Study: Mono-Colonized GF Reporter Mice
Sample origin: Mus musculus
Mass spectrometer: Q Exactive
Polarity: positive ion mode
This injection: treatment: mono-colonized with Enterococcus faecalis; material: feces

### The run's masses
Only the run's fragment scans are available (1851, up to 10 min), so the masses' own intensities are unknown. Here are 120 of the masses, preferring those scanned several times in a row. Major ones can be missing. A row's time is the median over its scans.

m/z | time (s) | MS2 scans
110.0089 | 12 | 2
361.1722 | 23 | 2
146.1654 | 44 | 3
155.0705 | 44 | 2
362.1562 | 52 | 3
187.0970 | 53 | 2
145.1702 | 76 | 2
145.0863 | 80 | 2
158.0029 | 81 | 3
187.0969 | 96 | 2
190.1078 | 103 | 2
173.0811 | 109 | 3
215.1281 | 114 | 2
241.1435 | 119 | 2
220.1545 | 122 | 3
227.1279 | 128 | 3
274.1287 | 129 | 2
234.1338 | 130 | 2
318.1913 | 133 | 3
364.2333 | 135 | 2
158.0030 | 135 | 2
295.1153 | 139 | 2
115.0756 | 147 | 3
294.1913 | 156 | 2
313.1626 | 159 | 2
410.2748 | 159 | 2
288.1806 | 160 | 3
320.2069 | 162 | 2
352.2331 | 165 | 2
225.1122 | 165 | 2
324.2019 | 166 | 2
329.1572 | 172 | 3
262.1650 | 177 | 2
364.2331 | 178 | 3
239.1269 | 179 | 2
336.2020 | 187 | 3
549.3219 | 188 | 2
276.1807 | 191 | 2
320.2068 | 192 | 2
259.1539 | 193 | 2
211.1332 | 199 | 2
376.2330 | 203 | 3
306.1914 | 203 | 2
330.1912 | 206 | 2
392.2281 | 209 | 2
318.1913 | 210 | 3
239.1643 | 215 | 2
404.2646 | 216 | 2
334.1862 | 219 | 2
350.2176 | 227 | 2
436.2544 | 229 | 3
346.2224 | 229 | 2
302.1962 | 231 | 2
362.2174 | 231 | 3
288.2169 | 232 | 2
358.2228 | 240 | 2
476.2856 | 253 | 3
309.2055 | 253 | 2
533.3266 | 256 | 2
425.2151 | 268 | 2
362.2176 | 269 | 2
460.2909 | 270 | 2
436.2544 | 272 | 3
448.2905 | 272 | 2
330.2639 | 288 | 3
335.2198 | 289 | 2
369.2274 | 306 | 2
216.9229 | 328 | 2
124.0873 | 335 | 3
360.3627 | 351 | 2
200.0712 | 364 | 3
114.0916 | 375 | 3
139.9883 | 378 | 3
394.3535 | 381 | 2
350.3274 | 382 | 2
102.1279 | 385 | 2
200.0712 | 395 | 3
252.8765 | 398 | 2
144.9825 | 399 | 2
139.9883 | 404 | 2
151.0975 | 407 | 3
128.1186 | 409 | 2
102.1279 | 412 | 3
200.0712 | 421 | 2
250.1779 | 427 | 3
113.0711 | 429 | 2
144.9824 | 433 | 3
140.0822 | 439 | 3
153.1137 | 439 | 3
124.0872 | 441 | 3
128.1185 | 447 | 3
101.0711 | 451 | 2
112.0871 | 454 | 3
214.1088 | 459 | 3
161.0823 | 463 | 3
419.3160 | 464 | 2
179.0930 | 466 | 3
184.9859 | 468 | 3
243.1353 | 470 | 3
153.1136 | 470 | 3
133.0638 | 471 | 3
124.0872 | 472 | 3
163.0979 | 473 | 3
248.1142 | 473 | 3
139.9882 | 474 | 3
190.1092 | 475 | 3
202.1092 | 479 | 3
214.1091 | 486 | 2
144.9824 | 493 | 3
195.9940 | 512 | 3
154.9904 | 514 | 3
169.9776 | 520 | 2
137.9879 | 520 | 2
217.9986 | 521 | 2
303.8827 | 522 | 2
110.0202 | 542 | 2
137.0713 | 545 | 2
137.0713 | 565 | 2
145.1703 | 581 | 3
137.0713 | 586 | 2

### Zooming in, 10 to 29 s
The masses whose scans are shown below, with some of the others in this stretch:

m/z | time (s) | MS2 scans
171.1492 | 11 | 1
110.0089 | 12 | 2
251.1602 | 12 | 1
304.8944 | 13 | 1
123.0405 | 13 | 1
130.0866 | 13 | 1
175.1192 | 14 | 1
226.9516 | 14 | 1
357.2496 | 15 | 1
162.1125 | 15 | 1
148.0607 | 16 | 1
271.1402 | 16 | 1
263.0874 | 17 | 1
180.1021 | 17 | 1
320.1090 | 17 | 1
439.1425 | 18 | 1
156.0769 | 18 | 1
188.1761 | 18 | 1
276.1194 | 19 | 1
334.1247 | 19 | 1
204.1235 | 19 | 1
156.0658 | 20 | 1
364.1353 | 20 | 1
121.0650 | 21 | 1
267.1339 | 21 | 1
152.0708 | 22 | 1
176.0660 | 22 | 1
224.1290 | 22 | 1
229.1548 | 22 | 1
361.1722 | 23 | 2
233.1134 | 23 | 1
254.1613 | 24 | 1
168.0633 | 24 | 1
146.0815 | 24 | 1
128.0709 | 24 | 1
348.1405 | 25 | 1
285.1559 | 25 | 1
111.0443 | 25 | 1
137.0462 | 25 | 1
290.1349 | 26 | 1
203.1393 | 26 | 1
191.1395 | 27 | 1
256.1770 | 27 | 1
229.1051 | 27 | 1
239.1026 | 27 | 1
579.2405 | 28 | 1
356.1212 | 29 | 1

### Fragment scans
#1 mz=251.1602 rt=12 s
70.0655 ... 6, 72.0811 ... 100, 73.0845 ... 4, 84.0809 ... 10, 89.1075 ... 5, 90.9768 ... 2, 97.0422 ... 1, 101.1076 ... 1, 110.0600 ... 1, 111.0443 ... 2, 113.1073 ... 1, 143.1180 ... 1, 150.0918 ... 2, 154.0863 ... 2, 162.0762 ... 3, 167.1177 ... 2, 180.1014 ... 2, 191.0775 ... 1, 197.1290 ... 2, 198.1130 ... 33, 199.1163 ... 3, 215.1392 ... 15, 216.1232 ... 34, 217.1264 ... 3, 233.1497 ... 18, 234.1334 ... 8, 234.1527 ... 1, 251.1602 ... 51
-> C10H23N2O5+; most likely C10H22N2O5 as [M+H]+. No structure assigned. Confidence 0.99.
Peak assignments: 70.0655 = C4H8N+; 72.0811 = C4H10N+; 84.0809 = C5H10N+; 89.1075 = C4H13N2+; 198.1130 = C10H16NO3+ (2 H2O + NH3 lost); 215.1392 = C10H19N2O3+ (2 H2O lost); 216.1232 = C10H18NO4+ (H2O + NH3 lost); 233.1497 = C10H21N2O4+ (H2O lost); 234.1334 = C10H20NO5+ (NH3 lost); 251.1602 = C10H23N2O5+ (precursor)
Structure candidates for C10H22N2O5 [M+H]+, most likely first: 0.05 NCCCCNCC(=O)C(O)C(O)C(O)CO (in silico); 0.04 NCCCCNC1C(O)OC(CO)C(O)C1O (in silico); 0.04 NCCCCNCC1(O)OC(CO)C(O)C1O (in silico); 0.03 NCCCCNC(C=O)C(O)C(O)C(O)CO (in silico); 0.84 other

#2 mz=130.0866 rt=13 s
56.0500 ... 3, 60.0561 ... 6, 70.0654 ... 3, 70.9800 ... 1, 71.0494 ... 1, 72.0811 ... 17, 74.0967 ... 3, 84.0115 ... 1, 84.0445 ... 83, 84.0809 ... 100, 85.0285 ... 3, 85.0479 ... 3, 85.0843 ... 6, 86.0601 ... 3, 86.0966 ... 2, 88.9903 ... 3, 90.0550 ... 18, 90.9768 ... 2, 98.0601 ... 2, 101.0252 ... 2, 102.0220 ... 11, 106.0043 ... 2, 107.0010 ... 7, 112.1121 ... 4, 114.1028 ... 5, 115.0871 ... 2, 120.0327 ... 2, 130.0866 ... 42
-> Tentatively Pipecolic acid, O=C(O)C1CCCCN1 (C6H11NO2, [M+H]+). Confidence 0.60.
Peak assignments: 72.0811 = C4H10N+ (C2H2O2 lost); 84.0445 = C4H6NO+ (C2H6O lost); 84.0809 = C5H10N+ (CH2O2 lost); 90.0550 = C3H8NO2+ (C3H4 lost); 130.0866 = C6H12NO2+ (precursor)
Structure candidates for C6H11NO2 [M+H]+, most likely first: 0.60 Pipecolic acid, O=C(O)C1CCCCN1; 0.40 other

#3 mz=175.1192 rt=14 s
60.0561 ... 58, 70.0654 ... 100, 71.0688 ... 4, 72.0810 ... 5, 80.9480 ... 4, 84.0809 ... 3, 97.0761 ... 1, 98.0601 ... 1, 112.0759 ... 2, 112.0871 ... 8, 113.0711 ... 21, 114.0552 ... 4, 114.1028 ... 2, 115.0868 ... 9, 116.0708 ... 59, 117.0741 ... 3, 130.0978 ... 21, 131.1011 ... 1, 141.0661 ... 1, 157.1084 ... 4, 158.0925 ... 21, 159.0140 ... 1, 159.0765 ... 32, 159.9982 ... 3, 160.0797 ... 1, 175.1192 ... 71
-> Putatively Arginine (C6H14N4O2, [M+H]+): C(N)(CCCNC(=N)N)C(=O)O.
Peak assignments: 70.0654 = C4H8N+; 72.0810 = C4H10N+; 97.0761 = C5H9N2+ (CH6N2O2 lost); 98.0601 = C5H8NO+ (CH7N3O lost); 112.0871 = C5H10N3+ (CH5NO2 lost); 113.0711 = C5H9N2O+ (CH6N2O lost); 114.1028 = C5H12N3+ (CH3NO2 lost); 115.0868 = C5H11N2O+ (CH4N2O lost); 116.0708 = C5H10NO2+ from *CCCC(N)C(=O)O; 130.0978 = C5H12N3O+ (CH3NO lost); 157.1084 = C6H13N4O+ (H2O lost); 158.0925 = C6H12N3O2+ (NH3 lost); 175.1192 = C6H15N4O2+ (precursor)

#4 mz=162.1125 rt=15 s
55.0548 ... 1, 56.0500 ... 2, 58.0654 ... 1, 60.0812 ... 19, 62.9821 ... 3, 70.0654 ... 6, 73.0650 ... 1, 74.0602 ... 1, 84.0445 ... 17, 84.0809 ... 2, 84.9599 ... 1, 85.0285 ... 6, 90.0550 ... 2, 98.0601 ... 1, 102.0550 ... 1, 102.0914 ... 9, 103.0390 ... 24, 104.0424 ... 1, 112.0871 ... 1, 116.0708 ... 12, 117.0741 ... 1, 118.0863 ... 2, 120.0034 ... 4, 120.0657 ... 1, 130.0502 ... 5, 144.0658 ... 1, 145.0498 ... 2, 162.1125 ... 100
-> The ion is C7H16NO3+. Confidence 1.00. Likely class: Organonitrogen compounds.
Peak assignments: 56.0500 = C3H6N+; 60.0812 = C3H10N+; 70.0654 = C4H8N+ (C3H8O3 lost); 73.0650 = C4H9O+ (C3H7NO2 lost); 84.0445 = C4H6NO+; 84.0809 = C5H10N+ (C2H6O3 lost); 85.0285 = C4H5O2+; 90.0550 = C3H8NO2+ (C4H8O lost); 98.0601 = C5H8NO+; 102.0550 = C4H8NO2+ (C3H8O lost); 102.0914 = C5H12NO+ (C2H4O2 lost); 103.0390 = C4H7O3+ (C3H9N lost); 116.0708 = C5H10NO2+ (C2H6O lost); 118.0863 = C5H12NO2+ (C2H4O lost); 162.1125 = C7H16NO3+ (precursor)

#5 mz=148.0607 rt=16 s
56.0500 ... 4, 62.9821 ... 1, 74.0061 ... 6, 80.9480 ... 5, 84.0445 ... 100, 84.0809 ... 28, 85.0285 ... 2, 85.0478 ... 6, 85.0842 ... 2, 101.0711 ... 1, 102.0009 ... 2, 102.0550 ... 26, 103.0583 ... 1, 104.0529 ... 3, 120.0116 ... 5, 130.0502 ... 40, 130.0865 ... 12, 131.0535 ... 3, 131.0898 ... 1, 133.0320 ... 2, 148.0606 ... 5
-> Best structure, with high confidence: glutamic acid, NC(CCC(=O)O)C(=O)O (C5H9NO4, [M+H]+). Confidence 0.98.
Peak assignments: 56.0500 = C3H6N+ (C2H4O4 lost); 84.0445 = C4H6NO+ (CH2O2 + H2O lost); 102.0550 = C4H8NO2+ (CH2O2 lost); 130.0502 = C5H8NO3+ (H2O lost); 148.0606 = C5H10NO4+ (precursor)
Structure candidates for C5H9NO4 [M+H]+, most likely first: 0.98 glutamic acid, NC(CCC(=O)O)C(=O)O; 0.02 other

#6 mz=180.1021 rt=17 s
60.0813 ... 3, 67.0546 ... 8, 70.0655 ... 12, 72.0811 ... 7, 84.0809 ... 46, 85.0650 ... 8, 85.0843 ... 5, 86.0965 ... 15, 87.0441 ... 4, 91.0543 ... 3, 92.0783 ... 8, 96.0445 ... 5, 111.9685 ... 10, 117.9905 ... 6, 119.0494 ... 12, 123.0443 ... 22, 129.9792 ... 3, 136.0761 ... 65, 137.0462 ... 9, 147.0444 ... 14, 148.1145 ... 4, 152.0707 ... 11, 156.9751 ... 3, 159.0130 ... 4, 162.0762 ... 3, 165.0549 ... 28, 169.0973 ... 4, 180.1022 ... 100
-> The ion is C10H14NO2+. Confidence 1.00.
Peak assignments: 60.0813 = C3H10N+; 67.0546 = C5H7+; 70.0655 = C4H8N+; 72.0811 = C4H10N+; 84.0809 = C5H10N+ (C5H4O2 lost); 85.0650 = C5H9O+ (C5H5NO lost); 87.0441 = C4H7O2+ (C6H7N lost); 91.0543 = C7H7+ (C3H7NO2 lost); 96.0445 = C5H6NO+ (C5H8O lost); 119.0494 = C8H7O+ (C2H7NO lost); 123.0443 = C7H7O2+ (C3H7N lost); 136.0761 = C8H10NO+ (C2H4O lost); 152.0707 = C8H10NO2+ (C2H4 lost); 180.1022 = C10H14NO2+ (precursor)
Structure candidates for C10H13NO2 [M+H]+, most likely first: 0.06 fusaric acid, CCCCc1ccc(C(=O)O)nc1; 0.05 CC(O)=C1CC(=O)C2=C1CCCN2; 0.89 other

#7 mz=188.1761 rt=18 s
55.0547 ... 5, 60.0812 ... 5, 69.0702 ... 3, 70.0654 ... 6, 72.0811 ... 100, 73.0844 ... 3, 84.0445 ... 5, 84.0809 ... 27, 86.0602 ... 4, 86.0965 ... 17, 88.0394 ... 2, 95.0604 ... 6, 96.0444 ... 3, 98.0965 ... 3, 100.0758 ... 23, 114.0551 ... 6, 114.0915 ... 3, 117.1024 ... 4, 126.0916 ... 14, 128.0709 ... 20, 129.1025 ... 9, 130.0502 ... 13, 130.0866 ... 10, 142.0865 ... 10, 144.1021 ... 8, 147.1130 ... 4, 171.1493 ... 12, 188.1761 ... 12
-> C9H22N3O+; most likely C9H21N3O as [M+H]+. No structure assigned. Confidence 0.88.
Peak assignments: 55.0547 = C4H7+; 60.0812 = C3H10N+; 70.0654 = C4H8N+; 72.0811 = C4H10N+; 84.0445 = C4H6NO+; 84.0809 = C5H10N+; 86.0965 = C5H12N+; 95.0604 = C5H7N2+; 100.0758 = C5H10NO+ (C4H12N2 lost); 117.1024 = C5H13N2O+ (C4H9N lost); 129.1025 = C6H13N2O+ (C3H9N lost); 171.1493 = C9H19N2O+ (NH3 lost); 188.1761 = C9H22N3O+ (precursor)
Structure candidates for C9H21N3O [M+H]+, most likely first: 0.17 N1-Acetylspermidine, CC(=O)NCCCNCCCCN; 0.83 other

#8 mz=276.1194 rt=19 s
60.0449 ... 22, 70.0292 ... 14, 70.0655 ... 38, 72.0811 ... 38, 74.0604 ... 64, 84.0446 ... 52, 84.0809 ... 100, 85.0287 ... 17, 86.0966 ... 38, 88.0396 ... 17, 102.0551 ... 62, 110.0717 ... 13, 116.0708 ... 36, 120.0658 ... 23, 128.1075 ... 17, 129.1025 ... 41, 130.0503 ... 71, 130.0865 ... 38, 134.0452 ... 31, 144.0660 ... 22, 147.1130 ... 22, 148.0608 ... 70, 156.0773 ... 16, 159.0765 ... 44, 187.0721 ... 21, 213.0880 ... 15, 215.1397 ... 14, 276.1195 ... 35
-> The ion is C10H18N3O6+. Confidence 0.99.
Peak assignments: 60.0449 = C2H6NO+; 70.0292 = C3H4NO+; 70.0655 = C4H8N+; 72.0811 = C4H10N+; 74.0604 = C3H8NO+; 84.0446 = C4H6NO+; 84.0809 = C5H10N+; 85.0287 = C4H5O2+; 86.0966 = C5H12N+; 88.0396 = C3H6NO2+; 102.0551 = C4H8NO2+; 110.0717 = C5H8N3+; 116.0708 = C5H10NO2+; 120.0658 = C4H10NO3+; 128.1075 = C7H14NO+; 129.1025 = C6H13N2O+; 130.0503 = C5H8NO3+; 130.0865 = C6H12NO2+; 134.0452 = C4H8NO4+; 144.0660 = C6H10NO3+; 147.1130 = C6H15N2O2+; 148.0608 = C5H10NO4+; 156.0773 = C6H10N3O2+; 159.0765 = C6H11N2O3+; 187.0721 = C7H11N2O4+ (C3H7NO2 lost); 213.0880 = C9H13N2O4+ (CH5NO2 lost); 276.1195 = C10H18N3O6+ (precursor)

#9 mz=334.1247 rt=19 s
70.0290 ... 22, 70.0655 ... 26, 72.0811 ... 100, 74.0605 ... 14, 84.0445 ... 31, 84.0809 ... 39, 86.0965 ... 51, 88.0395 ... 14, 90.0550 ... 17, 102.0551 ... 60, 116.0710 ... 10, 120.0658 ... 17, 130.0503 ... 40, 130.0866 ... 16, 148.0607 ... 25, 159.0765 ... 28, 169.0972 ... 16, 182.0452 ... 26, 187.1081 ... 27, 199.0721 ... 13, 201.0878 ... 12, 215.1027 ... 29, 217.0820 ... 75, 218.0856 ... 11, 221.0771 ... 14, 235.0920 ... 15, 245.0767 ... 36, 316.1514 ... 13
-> [M+H]+ of C12H19N3O8; a weak lead is Asp-Ala-Glu, CC(NC(=O)C(N)CC(=O)O)C(=O)NC(CCC(=O)O)C(=O)O or something close to it. Confidence 0.51.
Peak assignments: 70.0290 = C3H4NO+; 70.0655 = C4H8N+; 72.0811 = C4H10N+; 74.0605 = C3H8NO+; 84.0445 = C4H6NO+; 84.0809 = C5H10N+; 86.0965 = C5H12N+; 88.0395 = C3H6NO2+; 90.0550 = C3H8NO2+; 102.0551 = C4H8NO2+; 116.0710 = C5H10NO2+; 120.0658 = C4H10NO3+; 130.0503 = C5H8NO3+; 130.0866 = C6H12NO2+; 148.0607 = C5H10NO4+; 159.0765 = C6H11N2O3+; 169.0972 = C8H13N2O2+; 182.0452 = C8H8NO4+; 187.1081 = C8H15N2O3+; 199.0721 = C8H11N2O4+; 201.0878 = C8H13N2O4+; 215.1027 = C9H15N2O4+; 217.0820 = C8H13N2O5+; 221.0771 = C7H13N2O6+; 235.0920 = C8H15N2O6+ (C4H5NO2 lost); 245.0767 = C9H13N2O6+ (C3H7NO2 lost)

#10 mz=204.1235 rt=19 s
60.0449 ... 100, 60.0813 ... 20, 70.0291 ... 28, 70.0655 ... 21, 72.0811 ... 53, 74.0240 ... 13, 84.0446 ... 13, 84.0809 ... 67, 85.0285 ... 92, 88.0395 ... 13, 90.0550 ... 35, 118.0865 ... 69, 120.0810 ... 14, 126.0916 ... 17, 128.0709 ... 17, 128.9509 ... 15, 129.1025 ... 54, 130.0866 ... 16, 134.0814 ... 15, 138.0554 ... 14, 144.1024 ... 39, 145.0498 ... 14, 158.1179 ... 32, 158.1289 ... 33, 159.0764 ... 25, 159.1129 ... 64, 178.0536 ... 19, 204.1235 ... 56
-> The ion is best explained as C9H18NO4+.
Peak assignments: 60.0449 = C2H6NO+; 60.0813 = C3H10N+; 70.0291 = C3H4NO+; 70.0655 = C4H8N+; 72.0811 = C4H10N+; 74.0240 = C2H4NO2+; 84.0446 = C4H6NO+; 84.0809 = C5H10N+; 85.0285 = C4H5O2+; 88.0395 = C3H6NO2+; 90.0550 = C3H8NO2+; 118.0865 = C5H12NO2+ (C4H6O2 lost); 120.0810 = C8H10N+; 126.0916 = C7H12NO+ (C2H6O3 lost); 128.0709 = C6H10NO2+ (C3H8O2 lost); 130.0866 = C6H12NO2+ (C3H6O2 lost); 134.0814 = C5H12NO3+ (C4H6O lost); 138.0554 = C7H8NO2+; 144.1024 = C7H14NO2+ (C2H4O2 lost); 145.0498 = C6H9O4+ (C3H9N lost); 158.1179 = C8H16NO2+ (CH2O2 lost); 204.1235 = C9H18NO4+ (precursor)

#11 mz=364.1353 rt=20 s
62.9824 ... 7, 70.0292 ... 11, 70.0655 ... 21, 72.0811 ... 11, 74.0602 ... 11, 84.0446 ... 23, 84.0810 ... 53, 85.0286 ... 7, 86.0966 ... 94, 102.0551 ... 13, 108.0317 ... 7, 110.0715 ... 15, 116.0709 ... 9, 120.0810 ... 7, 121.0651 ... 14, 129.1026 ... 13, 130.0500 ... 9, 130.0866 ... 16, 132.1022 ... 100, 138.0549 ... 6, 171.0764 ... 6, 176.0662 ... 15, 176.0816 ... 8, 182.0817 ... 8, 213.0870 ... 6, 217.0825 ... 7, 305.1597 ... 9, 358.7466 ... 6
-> Candidate ion formulas, none certain: C13H22N3O9+ 0.76. The first would be C13H21N3O9 as [M+H]+. If C13H22N3O9+: fragment formulas: 217.0825 C8H13N2O5+, 213.0870 C9H13N2O4+, 182.0817 C9H12NO3+, 176.0816 C9H10N3O+, 176.0662 C5H10N3O4+, 171.0764 C7H11N2O3+, 138.0549 C7H8NO2+, 132.1022 C6H14NO2+, 130.0866 C6H12NO2+, 130.0500 C5H8NO3+, 129.1026 C6H13N2O+, 121.0651 C8H9O+, 120.0810 C8H10N+, 116.0709 C5H10NO2+, 110.0715 C5H8N3+, 102.0551 C4H8NO2+, 86.0966 C5H12N+, 85.0286 C4H5O2+, 84.0810 C5H10N+, 84.0446 C4H6NO+, 74.0602 C3H8NO+, 72.0811 C4H10N+, 70.0655 C4H8N+, 70.0292 C3H4NO+. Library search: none.

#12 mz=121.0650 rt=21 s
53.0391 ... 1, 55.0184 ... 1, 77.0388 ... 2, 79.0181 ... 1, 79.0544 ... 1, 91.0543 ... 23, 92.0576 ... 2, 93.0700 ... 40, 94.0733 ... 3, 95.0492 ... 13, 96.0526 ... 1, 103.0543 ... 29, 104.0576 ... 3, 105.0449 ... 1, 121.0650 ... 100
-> The ion is C8H9O+. Confidence 1.00.
Peak assignments: 77.0388 = C6H5+ (C2H4O lost); 91.0543 = C7H7+ (CH2O lost); 93.0700 = C7H9+ (CO lost); 95.0492 = C6H7O+ (C2H2 lost); 103.0543 = C8H7+ (H2O lost); 121.0650 = C8H9O+ (precursor)

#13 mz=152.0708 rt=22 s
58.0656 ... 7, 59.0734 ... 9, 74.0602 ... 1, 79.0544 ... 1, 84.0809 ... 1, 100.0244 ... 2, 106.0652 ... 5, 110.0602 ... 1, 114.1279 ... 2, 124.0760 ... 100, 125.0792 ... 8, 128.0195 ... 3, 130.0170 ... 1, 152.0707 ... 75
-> C8H10NO2+; most likely C8H9NO2 as [M+H]+. No structure assigned. Confidence 0.95.
Peak assignments: 106.0652 = C7H8N+ (CH2O2 lost); 124.0760 = C7H10NO+ (CO lost); 152.0707 = C8H10NO2+ (precursor)

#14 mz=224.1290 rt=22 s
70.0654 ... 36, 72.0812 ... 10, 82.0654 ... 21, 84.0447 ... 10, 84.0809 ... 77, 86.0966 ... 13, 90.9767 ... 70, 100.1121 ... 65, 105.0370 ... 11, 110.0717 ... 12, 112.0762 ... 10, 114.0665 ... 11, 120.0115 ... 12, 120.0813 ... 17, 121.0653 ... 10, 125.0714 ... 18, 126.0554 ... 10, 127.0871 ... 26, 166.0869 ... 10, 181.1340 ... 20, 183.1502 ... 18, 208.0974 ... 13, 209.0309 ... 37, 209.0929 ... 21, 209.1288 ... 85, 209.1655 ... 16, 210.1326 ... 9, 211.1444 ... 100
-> Tentative composition C12H18NO3+. This scan alone may not settle the call. Some main peaks are unassigned, so the spectrum may be mixed.

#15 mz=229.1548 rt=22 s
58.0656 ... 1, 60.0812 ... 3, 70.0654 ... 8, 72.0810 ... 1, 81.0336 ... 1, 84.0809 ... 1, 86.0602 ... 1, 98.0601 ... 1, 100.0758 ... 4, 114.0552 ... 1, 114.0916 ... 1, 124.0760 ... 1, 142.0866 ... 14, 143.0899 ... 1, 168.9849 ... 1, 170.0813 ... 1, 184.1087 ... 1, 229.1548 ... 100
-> Tentatively Tmap, CC(C(=O)N1CCCC1C(=O)[O-])[N+](C)(C)C (C11H21N2O3, [M]+). Confidence 0.70.
Peak assignments: 58.0656 = C3H8N+; 60.0812 = C3H10N+; 70.0654 = C4H8N+; 72.0810 = C4H10N+; 81.0336 = C5H5O+; 84.0809 = C5H10N+; 86.0602 = C4H8NO+; 98.0601 = C5H8NO+; 100.0758 = C5H10NO+; 114.0552 = C5H8NO2+; 114.0916 = C6H12NO+; 124.0760 = C7H10NO+; 142.0866 = C7H12NO2+ (C4H9NO lost); 170.0813 = C8H12NO3+ (C3H9N lost); 229.1548 = C11H21N2O3+ (precursor)
Structure candidates for C11H20N2O3 [M]+, most likely first: 0.70 Tmap, CC(C(=O)N1CCCC1C(=O)[O-])[N+](C)(C)C; 0.30 other

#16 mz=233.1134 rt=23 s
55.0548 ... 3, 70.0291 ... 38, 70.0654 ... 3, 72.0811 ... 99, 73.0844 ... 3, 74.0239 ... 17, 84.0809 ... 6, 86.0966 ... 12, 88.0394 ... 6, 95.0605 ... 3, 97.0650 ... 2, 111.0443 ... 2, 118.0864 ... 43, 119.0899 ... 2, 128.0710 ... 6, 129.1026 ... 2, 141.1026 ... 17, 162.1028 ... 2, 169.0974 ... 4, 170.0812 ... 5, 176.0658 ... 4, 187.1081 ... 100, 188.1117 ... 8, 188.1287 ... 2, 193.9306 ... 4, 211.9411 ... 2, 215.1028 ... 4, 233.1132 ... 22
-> The ion is C9H17N2O5+. Confidence 1.00.
Peak assignments: 70.0291 = C3H4NO+; 72.0811 = C4H10N+; 74.0239 = C2H4NO2+; 84.0809 = C5H10N+; 86.0966 = C5H12N+; 88.0394 = C3H6NO2+; 118.0864 = C5H12NO2+; 128.0710 = C6H10NO2+; 141.1026 = C7H13N2O+ (C2H4O4 lost); 170.0812 = C8H12NO3+ (CH5NO2 lost); 187.1081 = C8H15N2O3+ (CH2O2 lost); 215.1028 = C9H15N2O4+ (H2O lost); 233.1132 = C9H17N2O5+ (precursor)

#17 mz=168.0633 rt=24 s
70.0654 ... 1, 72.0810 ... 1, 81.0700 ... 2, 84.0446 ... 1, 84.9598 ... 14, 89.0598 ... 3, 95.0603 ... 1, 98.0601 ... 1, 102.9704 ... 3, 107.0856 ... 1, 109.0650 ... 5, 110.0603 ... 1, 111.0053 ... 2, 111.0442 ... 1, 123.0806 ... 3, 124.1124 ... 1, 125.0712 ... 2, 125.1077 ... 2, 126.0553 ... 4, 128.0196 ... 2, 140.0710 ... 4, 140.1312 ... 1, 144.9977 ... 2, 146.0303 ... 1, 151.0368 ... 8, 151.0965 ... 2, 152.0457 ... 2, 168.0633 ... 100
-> The ion is C6H11NNaO3+. This ion alone may not settle the call.

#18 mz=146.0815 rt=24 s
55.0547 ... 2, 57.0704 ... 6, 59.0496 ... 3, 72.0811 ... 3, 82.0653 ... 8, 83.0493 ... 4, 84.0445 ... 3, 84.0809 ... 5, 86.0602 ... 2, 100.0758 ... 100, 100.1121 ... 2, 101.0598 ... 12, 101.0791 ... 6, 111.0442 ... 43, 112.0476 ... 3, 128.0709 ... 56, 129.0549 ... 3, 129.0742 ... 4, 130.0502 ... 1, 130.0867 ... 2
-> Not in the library, but it fragments like adipic acid (O=C(O)CCCCC(=O)O) offset by -0.9840 = +HN -O. Likely C6H11NO3, observed as [M+H]+. Suggests O replaced by NH (such as acid to amide). Treat the relationship as a lead only.
Peak assignments: 55.0547 = C4H7+ (C2H5NO3 lost); 59.0496 = C3H7O+ (C3H5NO2 lost); 72.0811 = C4H10N+ (C2H2O3 lost); 82.0653 = C5H8N+ (CH2O2 + H2O lost); 83.0493 = C5H7O+ (CH5NO2 lost); 84.0445 = C4H6NO+ (C2H6O2 lost); 86.0602 = C4H8NO+ (C2H4O2 lost); 100.0758 = C5H10NO+ (CH2O2 lost); 101.0598 = C5H9O2+ (CH3NO lost); 111.0442 = C6H7O2+ (H2O + NH3 lost); 128.0709 = C6H10NO2+ (H2O lost); 129.0549 = C6H9O3+ (NH3 lost)

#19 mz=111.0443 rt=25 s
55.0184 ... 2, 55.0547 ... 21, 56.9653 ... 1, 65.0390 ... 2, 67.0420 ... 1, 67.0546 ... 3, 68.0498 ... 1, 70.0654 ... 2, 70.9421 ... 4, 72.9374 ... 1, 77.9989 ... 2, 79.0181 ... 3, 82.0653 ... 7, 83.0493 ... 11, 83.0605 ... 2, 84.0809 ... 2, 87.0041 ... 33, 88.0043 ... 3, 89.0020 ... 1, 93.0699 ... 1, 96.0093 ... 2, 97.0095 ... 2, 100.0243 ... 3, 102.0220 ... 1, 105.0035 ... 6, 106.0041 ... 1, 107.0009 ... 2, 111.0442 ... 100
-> C6H7O2+; most likely C6H6O2 as [M+H]+. No structure assigned.

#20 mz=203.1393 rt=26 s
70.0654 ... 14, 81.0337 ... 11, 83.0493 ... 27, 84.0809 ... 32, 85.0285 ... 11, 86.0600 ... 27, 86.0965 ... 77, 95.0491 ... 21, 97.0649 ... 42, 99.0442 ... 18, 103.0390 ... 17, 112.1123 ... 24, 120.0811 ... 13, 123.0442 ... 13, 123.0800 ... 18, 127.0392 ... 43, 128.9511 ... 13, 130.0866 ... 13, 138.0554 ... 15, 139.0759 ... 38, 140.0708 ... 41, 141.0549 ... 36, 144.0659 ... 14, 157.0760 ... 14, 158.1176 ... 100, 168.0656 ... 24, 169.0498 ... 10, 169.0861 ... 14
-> C9H19N2O3+; most likely C9H18N2O3 as [M+H]+. No structure assigned. Confidence 0.80.
Peak assignments: 70.0654 = C4H8N+; 81.0337 = C5H5O+; 83.0493 = C5H7O+; 84.0809 = C5H10N+; 85.0285 = C4H5O2+; 86.0600 = C4H8NO+; 86.0965 = C5H12N+; 95.0491 = C6H7O+; 97.0649 = C6H9O+; 99.0442 = C5H7O2+; 103.0390 = C4H7O3+; 112.1123 = C7H14N+ (C2H5NO3 lost); 120.0811 = C8H10N+; 130.0866 = C6H12NO2+ (C3H7NO lost); 139.0759 = C8H11O2+; 140.0708 = C7H10NO2+; 144.0659 = C6H10NO3+ (C3H9N lost); 158.1176 = C8H16NO2+ (CH3NO lost)

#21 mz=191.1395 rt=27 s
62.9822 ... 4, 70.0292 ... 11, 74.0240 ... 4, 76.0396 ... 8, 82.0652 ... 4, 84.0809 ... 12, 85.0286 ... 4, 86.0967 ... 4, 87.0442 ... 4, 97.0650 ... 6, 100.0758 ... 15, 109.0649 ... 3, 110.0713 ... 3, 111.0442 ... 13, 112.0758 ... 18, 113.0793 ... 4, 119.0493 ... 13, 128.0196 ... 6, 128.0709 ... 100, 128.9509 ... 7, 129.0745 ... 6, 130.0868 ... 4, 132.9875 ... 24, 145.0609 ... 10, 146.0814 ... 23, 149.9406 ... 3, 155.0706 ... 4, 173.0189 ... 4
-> C8H19N2O3+; most likely C8H15NO3 as [M+NH4]+. No structure assigned. Confidence 0.76.
Peak assignments: 70.0292 = C3H4NO+; 76.0396 = C2H6NO2+; 84.0809 = C5H10N+; 87.0442 = C4H7O2+; 97.0650 = C6H9O+; 100.0758 = C5H10NO+ (C3H9NO2 lost); 112.0758 = C6H10NO+; 128.0709 = C6H10NO2+; 146.0814 = C6H12NO3+ (C2H7N lost)

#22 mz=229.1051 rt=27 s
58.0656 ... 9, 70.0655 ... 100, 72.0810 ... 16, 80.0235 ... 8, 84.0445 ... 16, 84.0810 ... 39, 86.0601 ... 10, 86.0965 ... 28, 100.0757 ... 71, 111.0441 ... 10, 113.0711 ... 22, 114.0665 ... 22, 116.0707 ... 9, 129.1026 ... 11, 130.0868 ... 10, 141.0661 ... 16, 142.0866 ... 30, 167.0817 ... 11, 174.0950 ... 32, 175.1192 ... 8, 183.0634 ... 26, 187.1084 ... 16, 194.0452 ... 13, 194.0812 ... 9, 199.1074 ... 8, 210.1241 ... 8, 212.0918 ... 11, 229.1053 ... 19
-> Precursor loses C2H6O to 183.0634. Low-mass fragments fit 167.0817 C8H11N2O2+, 114.0665 C4H8N3O+, 113.0711 C5H9N2O+, 111.0441 C6H7O2+, 100.0757 C5H10NO+, 86.0965 C5H12N+, 86.0601 C4H8NO+, 84.0810 C5H10N+, 84.0445 C4H6NO+, 72.0810 C4H10N+, 70.0655 C4H8N+, 58.0656 C3H8N+. Often a marker: 86.0965 (leucine or isoleucine immonium), 84.0810 (lysine or pipecolate immonium), 84.0445 (glutamate or glutamine fragment); isomers are possible. No confident formula. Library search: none.

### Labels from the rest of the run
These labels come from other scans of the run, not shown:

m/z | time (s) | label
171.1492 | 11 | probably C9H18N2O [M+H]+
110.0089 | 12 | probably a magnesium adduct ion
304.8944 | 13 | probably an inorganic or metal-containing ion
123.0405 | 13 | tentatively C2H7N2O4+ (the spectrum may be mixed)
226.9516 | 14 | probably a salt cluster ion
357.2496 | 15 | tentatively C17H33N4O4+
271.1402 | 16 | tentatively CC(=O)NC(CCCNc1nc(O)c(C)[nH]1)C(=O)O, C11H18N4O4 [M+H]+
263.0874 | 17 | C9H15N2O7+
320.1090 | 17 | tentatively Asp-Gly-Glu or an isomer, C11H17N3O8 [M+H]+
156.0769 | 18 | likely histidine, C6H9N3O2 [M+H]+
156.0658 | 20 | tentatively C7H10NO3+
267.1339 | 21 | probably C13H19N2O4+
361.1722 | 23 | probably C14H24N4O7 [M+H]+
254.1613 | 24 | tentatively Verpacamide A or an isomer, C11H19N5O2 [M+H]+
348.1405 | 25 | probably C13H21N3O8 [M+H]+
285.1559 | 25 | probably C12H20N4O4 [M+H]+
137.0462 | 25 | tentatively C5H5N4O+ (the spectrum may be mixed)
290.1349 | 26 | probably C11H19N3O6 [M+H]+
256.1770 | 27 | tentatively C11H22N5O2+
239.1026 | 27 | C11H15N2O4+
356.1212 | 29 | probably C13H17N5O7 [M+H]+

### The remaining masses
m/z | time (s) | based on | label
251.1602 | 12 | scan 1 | probably C10H22N2O5 [M+H]+
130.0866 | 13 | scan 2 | tentatively Pipecolic acid, C6H11NO2 [M+H]+
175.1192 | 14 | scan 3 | putatively Arginine, C6H14N4O2 [M+H]+
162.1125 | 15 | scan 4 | C7H16NO3+
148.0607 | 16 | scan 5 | glutamic acid, C5H9NO4 [M+H]+
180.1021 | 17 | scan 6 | C10H14NO2+
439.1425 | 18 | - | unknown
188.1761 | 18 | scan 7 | probably C9H21N3O [M+H]+
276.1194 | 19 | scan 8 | C10H18N3O6+
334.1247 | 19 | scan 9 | tentatively Asp-Ala-Glu or an isomer, C12H19N3O8 [M+H]+
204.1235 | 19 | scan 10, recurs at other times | C9H18NO4+ (perhaps background, or a peak's tail)
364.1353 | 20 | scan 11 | unknown
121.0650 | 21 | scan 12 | C8H9O+
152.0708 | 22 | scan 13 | probably C8H9NO2 [M+H]+
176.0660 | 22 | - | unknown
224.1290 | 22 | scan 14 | tentatively C12H18NO3+ (the spectrum may be mixed)
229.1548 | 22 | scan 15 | tentatively Tmap, C11H21N2O3 [M]+
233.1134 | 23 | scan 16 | C9H17N2O5+
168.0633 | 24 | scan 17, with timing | probably [M+Na]+ of the molecule that gives 146.0815 (C6H11NO3)
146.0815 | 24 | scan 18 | probably C6H11NO3 [M+H]+
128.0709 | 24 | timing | probably [M+NH4]+ of the molecule that gives 111.0443 (C6H6O2)
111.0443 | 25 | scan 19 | probably C6H6O2 [M+H]+
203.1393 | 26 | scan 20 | probably C9H18N2O3 [M+H]+
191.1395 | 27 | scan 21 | probably C8H15NO3 [M+NH4]+
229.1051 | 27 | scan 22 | unknown
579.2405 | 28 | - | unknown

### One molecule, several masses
- At 24 s, 2 masses probably come from one molecule, C6H11NO3: 146.0815 [M+H]+ and 168.0633 [M+Na]+.
- At 25 s, 2 masses probably come from one molecule, C6H6O2: 111.0443 [M+H]+ and 128.0709 [M+NH4]+.